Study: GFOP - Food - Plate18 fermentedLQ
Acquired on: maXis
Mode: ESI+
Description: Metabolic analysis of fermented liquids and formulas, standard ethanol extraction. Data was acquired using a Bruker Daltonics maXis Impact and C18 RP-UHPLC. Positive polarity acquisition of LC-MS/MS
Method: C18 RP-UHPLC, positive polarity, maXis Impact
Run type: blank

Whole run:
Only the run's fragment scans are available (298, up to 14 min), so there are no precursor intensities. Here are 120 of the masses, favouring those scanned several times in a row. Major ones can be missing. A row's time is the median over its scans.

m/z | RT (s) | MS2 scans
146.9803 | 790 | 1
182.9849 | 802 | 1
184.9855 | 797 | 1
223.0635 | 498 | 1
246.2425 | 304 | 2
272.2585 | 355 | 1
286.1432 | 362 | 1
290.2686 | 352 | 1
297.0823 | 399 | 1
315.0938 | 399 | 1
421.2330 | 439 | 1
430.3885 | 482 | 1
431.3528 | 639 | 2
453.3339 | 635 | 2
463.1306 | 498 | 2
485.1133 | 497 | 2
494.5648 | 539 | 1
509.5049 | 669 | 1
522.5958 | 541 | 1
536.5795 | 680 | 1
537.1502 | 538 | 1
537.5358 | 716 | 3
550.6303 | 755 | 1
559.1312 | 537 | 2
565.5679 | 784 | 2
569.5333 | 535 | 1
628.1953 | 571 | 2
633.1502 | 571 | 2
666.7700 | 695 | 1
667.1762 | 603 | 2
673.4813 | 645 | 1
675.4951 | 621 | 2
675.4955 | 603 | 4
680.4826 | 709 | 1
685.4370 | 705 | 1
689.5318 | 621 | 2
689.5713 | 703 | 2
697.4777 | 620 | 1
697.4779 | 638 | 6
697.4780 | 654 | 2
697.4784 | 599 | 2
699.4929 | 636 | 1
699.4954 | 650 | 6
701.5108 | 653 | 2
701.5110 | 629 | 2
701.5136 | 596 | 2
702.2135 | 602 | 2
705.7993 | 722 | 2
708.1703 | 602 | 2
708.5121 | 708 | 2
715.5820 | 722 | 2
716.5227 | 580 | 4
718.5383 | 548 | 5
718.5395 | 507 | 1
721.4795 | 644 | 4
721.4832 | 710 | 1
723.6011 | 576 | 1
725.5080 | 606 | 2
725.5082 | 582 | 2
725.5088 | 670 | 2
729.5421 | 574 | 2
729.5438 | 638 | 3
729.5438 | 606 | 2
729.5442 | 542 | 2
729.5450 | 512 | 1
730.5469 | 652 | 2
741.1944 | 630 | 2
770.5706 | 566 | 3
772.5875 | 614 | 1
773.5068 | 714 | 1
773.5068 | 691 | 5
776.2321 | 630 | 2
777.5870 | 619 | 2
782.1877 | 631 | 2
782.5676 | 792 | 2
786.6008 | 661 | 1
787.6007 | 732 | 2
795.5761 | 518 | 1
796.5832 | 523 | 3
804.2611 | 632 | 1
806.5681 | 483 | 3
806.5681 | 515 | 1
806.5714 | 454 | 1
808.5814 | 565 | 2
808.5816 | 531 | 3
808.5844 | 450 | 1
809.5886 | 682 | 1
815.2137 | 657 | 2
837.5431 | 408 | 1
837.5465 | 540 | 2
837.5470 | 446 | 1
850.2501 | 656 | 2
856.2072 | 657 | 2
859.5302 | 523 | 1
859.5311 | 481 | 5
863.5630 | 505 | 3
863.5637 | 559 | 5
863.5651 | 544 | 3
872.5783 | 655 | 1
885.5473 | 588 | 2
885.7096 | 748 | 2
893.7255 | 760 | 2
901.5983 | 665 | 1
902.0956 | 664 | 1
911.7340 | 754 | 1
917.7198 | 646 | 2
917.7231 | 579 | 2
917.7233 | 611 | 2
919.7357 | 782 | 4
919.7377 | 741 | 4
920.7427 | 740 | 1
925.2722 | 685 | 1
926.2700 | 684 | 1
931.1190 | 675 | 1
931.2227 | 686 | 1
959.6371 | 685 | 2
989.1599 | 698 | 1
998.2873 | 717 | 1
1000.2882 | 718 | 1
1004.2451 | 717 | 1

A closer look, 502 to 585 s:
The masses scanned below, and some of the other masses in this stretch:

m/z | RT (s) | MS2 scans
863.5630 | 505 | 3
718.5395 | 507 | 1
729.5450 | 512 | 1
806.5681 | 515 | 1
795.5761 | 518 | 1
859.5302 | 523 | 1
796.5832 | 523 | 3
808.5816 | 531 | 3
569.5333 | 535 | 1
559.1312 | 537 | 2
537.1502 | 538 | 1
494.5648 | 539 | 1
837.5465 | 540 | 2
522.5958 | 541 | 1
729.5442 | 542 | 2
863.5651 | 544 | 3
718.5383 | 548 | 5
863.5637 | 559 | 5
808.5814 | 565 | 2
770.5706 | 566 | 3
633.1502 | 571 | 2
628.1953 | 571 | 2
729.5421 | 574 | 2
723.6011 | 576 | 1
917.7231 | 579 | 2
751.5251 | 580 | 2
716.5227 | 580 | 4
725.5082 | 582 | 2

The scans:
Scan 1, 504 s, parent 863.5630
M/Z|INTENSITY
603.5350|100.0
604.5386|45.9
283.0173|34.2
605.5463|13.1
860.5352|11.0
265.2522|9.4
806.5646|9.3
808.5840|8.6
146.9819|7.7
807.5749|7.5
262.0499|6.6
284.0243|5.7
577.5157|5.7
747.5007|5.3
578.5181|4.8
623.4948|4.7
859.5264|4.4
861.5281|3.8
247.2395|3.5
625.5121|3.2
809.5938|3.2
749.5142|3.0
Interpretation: Likely formula C45H83O13P ([M+H]+, ion C45H84O13P+).
Peak formulas, by exact mass:
  265.2522 C18H33O+
  283.0173 C15H8O4P+
  577.5157 C37H69O4+
  603.5350 C39H71O4+
  807.5749 C43H84O11P+ (C2O2 lost)

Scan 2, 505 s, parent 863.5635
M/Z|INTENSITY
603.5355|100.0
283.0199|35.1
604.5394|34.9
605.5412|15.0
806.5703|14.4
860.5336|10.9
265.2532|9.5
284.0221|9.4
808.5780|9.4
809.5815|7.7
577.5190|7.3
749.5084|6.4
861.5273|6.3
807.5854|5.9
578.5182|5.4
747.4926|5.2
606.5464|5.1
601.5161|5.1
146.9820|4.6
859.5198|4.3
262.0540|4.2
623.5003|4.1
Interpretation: Likely formula C45H83O13P ([M+H]+, ion C45H84O13P+). This scan alone may not settle the call.
Peak formulas, by exact mass:
  265.2532 C18H33O+
  283.0199 C8H12O9P+
  577.5190 C37H69O4+
  601.5161 C39H69O4+
  603.5355 C39H71O4+
  623.5003 C34H72O7P+

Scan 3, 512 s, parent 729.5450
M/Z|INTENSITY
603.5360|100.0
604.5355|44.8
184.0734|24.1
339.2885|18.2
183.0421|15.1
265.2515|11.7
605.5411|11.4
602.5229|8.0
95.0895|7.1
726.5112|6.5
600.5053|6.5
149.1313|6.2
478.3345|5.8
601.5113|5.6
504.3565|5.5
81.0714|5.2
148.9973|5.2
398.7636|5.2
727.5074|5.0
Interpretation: Likely formula C41H77O8P ([M+H]+, ion C41H78O8P+). Likely class: Glycerophospholipids.
Peak formulas, by exact mass:
  183.0421 C5H12O5P+
  265.2515 C18H33O+
  339.2885 C21H39O3+
  603.5360 C39H71O4+

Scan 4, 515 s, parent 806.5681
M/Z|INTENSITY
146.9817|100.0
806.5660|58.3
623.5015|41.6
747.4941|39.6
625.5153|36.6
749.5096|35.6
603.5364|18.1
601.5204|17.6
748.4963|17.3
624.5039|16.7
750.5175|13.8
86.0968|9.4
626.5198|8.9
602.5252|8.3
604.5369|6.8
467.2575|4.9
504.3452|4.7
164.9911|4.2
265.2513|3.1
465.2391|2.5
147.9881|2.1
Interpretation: Tentative composition C44H82NNaO8P+. Likely class: Glycerophospholipids.
Peak formulas, by exact mass:
  86.0968 C5H12N+
  146.9817 C2H5NaO4P+
  467.2575 C25H40O6P+
  747.4941 C41H73NaO8P+ (C3H9N lost)
  749.5096 C41H75NaO8P+ (C3H7N lost)
  806.5660 precursor

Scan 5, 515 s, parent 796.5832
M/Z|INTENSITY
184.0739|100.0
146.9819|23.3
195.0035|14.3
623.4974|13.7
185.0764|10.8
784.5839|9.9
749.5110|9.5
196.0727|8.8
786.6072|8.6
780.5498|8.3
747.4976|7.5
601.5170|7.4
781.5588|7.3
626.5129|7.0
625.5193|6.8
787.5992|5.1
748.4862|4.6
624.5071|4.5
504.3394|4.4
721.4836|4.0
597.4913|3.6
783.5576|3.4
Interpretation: Likely formula C45H82NO8P ([M+H]+, ion C45H83NO8P+). Likely class: Glycerophospholipids.
Peak formulas, by exact mass:
  184.0739 C5H15NO4P+
  196.0727 C6H15NO4P+
  601.5170 C39H69O4+
  623.4974 C34H72O7P+
  780.5498 C44H79NO8P+ (CH4 lost)

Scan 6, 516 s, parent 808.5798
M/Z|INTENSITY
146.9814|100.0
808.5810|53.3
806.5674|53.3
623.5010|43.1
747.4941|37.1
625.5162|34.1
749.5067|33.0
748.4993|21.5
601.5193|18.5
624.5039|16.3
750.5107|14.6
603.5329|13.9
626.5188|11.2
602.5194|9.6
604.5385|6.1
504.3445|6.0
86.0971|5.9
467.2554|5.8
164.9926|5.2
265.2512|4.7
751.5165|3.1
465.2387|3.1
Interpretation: Tentative composition C44H84NNaO8P+. Likely class: Glycerophospholipids.
Peak formulas, by exact mass:
  86.0971 C5H12N+
  146.9814 C2H5NaO4P+
  164.9926 C2H7NaO5P+
  467.2554 C23H41NaO6P+
  749.5067 C41H75NaO8P+ (C3H9N lost)
  808.5810 precursor

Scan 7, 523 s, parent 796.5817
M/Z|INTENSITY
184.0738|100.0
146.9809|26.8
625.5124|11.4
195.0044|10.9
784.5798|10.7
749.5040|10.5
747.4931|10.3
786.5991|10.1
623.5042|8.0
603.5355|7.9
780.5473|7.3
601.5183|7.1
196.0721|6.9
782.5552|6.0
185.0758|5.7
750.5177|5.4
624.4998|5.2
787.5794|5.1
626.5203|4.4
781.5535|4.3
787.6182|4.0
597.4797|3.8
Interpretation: Tentative composition C45H83NO8P+.
Peak formulas, by exact mass:
  184.0738 C5H15NO4P+
  195.0044 C5H8O6P+
  196.0721 C6H15NO4P+
  601.5183 C39H69O4+
  603.5355 C39H71O4+
  624.4998 C33H71NO7P+

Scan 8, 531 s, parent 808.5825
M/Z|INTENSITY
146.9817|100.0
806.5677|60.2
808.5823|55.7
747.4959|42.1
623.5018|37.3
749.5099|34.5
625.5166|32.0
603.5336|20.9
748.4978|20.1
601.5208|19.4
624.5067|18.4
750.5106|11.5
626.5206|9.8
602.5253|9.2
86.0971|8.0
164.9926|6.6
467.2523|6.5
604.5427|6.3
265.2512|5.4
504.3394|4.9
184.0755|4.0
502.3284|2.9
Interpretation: Tentative composition C44H84NNaO8P+. Likely class: Glycerophospholipids.
Peak formulas, by exact mass:
  86.0971 C5H12N+
  146.9817 C2H5NaO4P+
  164.9926 C2H7NaO5P+
  184.0755 C12H10NO+
  467.2523 C23H41NaO6P+
  504.3394 C24H52NNaO6P+
  601.5208 C39H69O4+
  749.5099 C41H75NaO8P+ (C3H9N lost)
  808.5823 precursor

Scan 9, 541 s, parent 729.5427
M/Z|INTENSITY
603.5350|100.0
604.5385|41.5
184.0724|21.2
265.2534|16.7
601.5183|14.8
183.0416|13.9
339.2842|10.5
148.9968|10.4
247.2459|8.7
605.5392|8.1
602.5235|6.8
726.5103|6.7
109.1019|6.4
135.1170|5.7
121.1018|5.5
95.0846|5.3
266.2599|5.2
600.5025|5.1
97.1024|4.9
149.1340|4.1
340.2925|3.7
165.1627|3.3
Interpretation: Likely formula C41H77O8P ([M+H]+, ion C41H78O8P+). Likely class: Glycerophospholipids.
Peak formulas, by exact mass:
  95.0846 C7H11+
  109.1019 C8H13+
  121.1018 C9H13+
  135.1170 C10H15+
  183.0416 C5H12O5P+
  265.2534 C18H33O+
  601.5183 C39H69O4+
  603.5350 C39H71O4+

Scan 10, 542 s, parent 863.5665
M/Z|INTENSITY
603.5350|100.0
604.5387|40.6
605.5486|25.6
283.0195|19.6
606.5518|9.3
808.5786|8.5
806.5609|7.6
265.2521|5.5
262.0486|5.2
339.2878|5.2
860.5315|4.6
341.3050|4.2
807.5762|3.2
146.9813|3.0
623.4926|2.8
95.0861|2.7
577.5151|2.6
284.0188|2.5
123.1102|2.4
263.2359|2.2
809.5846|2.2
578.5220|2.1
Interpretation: Likely formula C45H83O13P ([M+H]+, ion C45H84O13P+).
Peak formulas, by exact mass:
  265.2521 C18H33O+
  283.0195 C8H12O9P+
  339.2878 C21H39O3+
  341.3050 C21H41O3+
  603.5350 C39H71O4+
  605.5486 C39H73O4+

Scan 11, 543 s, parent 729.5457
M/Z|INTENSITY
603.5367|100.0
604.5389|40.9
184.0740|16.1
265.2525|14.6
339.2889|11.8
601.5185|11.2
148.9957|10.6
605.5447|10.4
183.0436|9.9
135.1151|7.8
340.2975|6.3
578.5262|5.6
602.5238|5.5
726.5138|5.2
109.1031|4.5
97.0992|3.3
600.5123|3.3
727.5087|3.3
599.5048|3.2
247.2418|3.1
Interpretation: Likely formula C41H77O8P ([M+H]+, ion C41H78O8P+). Likely class: Glycerophospholipids.
Peak formulas, by exact mass:
  183.0436 C12H7O2+
  265.2525 C18H33O+
  339.2889 C21H39O3+
  601.5185 C39H69O4+
  603.5367 C39H71O4+

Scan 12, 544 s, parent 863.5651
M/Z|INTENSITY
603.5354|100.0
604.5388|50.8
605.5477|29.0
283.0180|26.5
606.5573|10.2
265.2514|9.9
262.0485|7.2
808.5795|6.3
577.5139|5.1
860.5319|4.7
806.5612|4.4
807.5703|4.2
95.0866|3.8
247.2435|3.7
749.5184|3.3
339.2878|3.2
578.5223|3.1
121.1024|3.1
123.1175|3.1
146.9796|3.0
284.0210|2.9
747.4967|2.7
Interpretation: Likely formula C45H83O13P ([M+H]+, ion C45H84O13P+).
Peak formulas, by exact mass:
  265.2514 C18H33O+
  603.5354 C39H71O4+
  604.5388 C39H72O4+•
  605.5477 C39H73O4+
  807.5703 C43H84O11P+ (C2O2 lost)

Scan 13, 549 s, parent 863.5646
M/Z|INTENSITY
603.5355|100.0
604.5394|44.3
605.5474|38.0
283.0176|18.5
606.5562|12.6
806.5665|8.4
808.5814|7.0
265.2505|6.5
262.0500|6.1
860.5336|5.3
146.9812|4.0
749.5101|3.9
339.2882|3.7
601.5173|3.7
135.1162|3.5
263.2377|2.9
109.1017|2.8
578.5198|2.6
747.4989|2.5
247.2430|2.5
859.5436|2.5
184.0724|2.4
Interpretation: Likely formula C45H83O13P ([M+H]+, ion C45H84O13P+).
Peak formulas, by exact mass:
  603.5355 C39H71O4+
  605.5474 C39H73O4+

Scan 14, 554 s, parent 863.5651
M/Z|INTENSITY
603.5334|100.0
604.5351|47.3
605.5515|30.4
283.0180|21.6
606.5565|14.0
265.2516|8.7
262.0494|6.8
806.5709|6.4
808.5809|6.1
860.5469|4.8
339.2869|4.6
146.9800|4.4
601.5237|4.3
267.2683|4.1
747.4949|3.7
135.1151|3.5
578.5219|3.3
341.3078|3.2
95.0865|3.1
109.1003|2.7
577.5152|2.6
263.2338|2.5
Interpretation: Likely formula C45H83O13P ([M+H]+, ion C45H84O13P+).
Peak formulas, by exact mass:
  265.2516 C18H33O+
  267.2683 C18H35O+
  603.5334 C39H71O4+
  605.5515 C39H73O4+

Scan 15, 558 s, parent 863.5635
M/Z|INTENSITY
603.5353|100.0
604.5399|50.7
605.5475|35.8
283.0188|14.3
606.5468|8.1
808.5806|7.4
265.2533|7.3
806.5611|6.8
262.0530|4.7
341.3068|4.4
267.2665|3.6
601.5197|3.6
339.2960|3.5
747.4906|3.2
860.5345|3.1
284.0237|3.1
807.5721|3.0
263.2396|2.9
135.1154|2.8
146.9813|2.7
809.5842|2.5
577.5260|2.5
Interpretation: Likely formula C45H83O13P ([M+H]+, ion C45H84O13P+).
Peak formulas, by exact mass:
  265.2533 C18H33O+
  341.3068 C21H41O3+
  603.5353 C39H71O4+
  604.5399 C39H72O4+•
  605.5475 C39H73O4+

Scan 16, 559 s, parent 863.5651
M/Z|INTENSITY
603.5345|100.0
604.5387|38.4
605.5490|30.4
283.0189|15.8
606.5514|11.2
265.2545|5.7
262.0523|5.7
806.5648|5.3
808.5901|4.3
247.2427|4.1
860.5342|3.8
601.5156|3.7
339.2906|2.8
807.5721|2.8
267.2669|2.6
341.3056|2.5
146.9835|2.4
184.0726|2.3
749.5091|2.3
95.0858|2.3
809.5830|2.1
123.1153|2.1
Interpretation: Likely formula C45H83O13P ([M+H]+, ion C45H84O13P+).
Peak formulas, by exact mass:
  247.2427 C18H31+
  603.5345 C39H71O4+
  605.5490 C39H73O4+

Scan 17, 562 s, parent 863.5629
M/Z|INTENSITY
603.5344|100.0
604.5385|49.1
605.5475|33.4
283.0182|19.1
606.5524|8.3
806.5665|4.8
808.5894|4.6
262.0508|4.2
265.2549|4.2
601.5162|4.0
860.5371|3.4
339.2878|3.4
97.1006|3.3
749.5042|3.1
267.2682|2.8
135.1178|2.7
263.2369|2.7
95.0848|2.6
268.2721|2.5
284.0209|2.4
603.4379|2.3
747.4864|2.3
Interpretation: Likely formula C45H83O13P ([M+H]+, ion C45H84O13P+).
Peak formulas, by exact mass:
  601.5162 C39H69O4+
  603.5344 C39H71O4+
  605.5475 C39H73O4+

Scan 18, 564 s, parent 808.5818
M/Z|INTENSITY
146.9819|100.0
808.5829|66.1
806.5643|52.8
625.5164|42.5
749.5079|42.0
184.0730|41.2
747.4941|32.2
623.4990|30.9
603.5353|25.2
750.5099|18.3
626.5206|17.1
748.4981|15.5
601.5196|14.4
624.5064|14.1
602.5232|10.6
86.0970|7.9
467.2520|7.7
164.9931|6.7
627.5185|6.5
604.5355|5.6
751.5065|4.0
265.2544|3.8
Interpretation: Tentative composition C44H84NNaO8P+. Likely class: Glycerophospholipids.
Peak formulas, by exact mass:
  86.0970 C5H12N+
  146.9819 C2H5NaO4P+
  164.9931 C2H7NaO5P+
  467.2520 C23H41NaO6P+
  624.5064 C35H72NNaO4P+
  749.5079 C41H75NaO8P+ (C3H9N lost)
  808.5829 precursor

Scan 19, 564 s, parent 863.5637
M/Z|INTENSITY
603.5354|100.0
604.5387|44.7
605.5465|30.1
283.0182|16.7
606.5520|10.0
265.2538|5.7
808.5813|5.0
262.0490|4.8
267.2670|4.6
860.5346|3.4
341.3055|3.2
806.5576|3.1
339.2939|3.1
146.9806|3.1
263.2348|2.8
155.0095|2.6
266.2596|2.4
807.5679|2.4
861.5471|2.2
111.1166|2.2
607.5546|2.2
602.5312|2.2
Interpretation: Likely formula C45H83O13P ([M+H]+, ion C45H84O13P+).
Peak formulas, by exact mass:
  265.2538 C18H33O+
  267.2670 C18H35O+
  603.5354 C39H71O4+
  605.5465 C39H73O4+

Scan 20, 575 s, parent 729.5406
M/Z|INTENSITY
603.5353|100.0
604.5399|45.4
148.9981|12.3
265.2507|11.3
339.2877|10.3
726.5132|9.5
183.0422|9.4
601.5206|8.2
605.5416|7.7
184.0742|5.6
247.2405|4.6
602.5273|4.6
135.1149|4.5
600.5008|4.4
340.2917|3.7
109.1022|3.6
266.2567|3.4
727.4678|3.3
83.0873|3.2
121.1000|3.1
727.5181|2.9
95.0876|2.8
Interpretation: [M+H]+ of C41H77O8P; a weak lead is CCCCCCCCC=CCCCCCCCC(=O)OCC(COP(=O)(O)OCC)OC(=O)CCCCCCCC=CCCCCCCCC or something close to it. Likely class: Glycerophospholipids.
Peak formulas, by exact mass:
  183.0422 C5H12O5P+
  247.2405 C18H31+
  339.2877 C21H39O3+
  601.5206 C39H69O4+
  603.5353 C39H71O4+

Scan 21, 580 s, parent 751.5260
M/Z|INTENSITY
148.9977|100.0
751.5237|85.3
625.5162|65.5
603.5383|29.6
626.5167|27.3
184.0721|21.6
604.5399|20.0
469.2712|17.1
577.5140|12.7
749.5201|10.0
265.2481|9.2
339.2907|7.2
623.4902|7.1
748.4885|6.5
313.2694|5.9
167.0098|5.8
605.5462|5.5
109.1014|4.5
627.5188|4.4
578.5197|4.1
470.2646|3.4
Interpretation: Likely formula C41H77O8P ([M+Na]+, ion C41H77NaO8P+). Likely class: Glycerophospholipids.
Peak formulas, by exact mass:
  109.1014 C8H13+
  148.9977 C2H7NaO4P+
  339.2907 C21H39O3+
  603.5383 C39H71O4+

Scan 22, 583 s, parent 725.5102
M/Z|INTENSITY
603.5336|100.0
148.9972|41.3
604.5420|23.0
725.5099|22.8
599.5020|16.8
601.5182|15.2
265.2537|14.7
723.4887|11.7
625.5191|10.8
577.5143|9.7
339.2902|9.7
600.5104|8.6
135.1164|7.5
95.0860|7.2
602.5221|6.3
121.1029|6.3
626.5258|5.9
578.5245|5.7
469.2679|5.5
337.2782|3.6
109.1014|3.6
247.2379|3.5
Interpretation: Tentative composition C41H74O8P+. This ion alone may not settle the call.
Peak formulas, by exact mass:
  95.0860 C7H11+
  135.1164 C10H15+
  265.2537 C18H33O+
  339.2902 C21H39O3+
  599.5020 C39H67O4+
  601.5182 C39H69O4+
  603.5336 C39H71O4+
  604.5420 C39H72O4+•
  625.5191 C41H69O4+
  725.5099 precursor

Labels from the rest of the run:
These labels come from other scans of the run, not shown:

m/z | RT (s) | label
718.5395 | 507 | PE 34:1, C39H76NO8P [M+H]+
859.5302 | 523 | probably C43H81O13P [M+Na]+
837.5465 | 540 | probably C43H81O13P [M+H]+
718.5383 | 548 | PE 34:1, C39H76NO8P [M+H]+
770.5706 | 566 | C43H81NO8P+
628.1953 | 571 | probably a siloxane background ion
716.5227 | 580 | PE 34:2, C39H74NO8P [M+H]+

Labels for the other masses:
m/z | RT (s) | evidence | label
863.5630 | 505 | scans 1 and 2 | probably C45H83O13P [M+H]+
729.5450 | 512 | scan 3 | probably C41H77O8P [M+H]+
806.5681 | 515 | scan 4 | tentatively C44H82NNaO8P+
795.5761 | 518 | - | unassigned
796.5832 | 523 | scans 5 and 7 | probably C45H82NO8P [M+H]+
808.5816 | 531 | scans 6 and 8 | tentatively C44H84NNaO8P+
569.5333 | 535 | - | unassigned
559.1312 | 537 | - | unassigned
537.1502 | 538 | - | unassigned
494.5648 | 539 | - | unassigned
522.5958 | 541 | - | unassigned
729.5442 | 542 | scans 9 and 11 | probably C41H77O8P [M+H]+
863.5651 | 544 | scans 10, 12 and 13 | probably C45H83O13P [M+H]+
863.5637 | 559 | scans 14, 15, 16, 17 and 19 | probably C45H83O13P [M+H]+
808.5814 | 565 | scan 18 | tentatively C44H84NNaO8P+
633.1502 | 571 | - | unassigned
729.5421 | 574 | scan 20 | tentatively CCCCCCCCC=CCCCCCCCC(=O)OCC(COP(=O)(O)OCC)OC(=O)CCCCCCCC=CCCCCCCCC or an isomer, C41H77O8P [M+H]+
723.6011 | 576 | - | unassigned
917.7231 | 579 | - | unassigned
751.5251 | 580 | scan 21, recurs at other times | probably C41H77O8P [M+Na]+ (perhaps background, or a peak's tail)
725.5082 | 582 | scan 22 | tentatively C41H74O8P+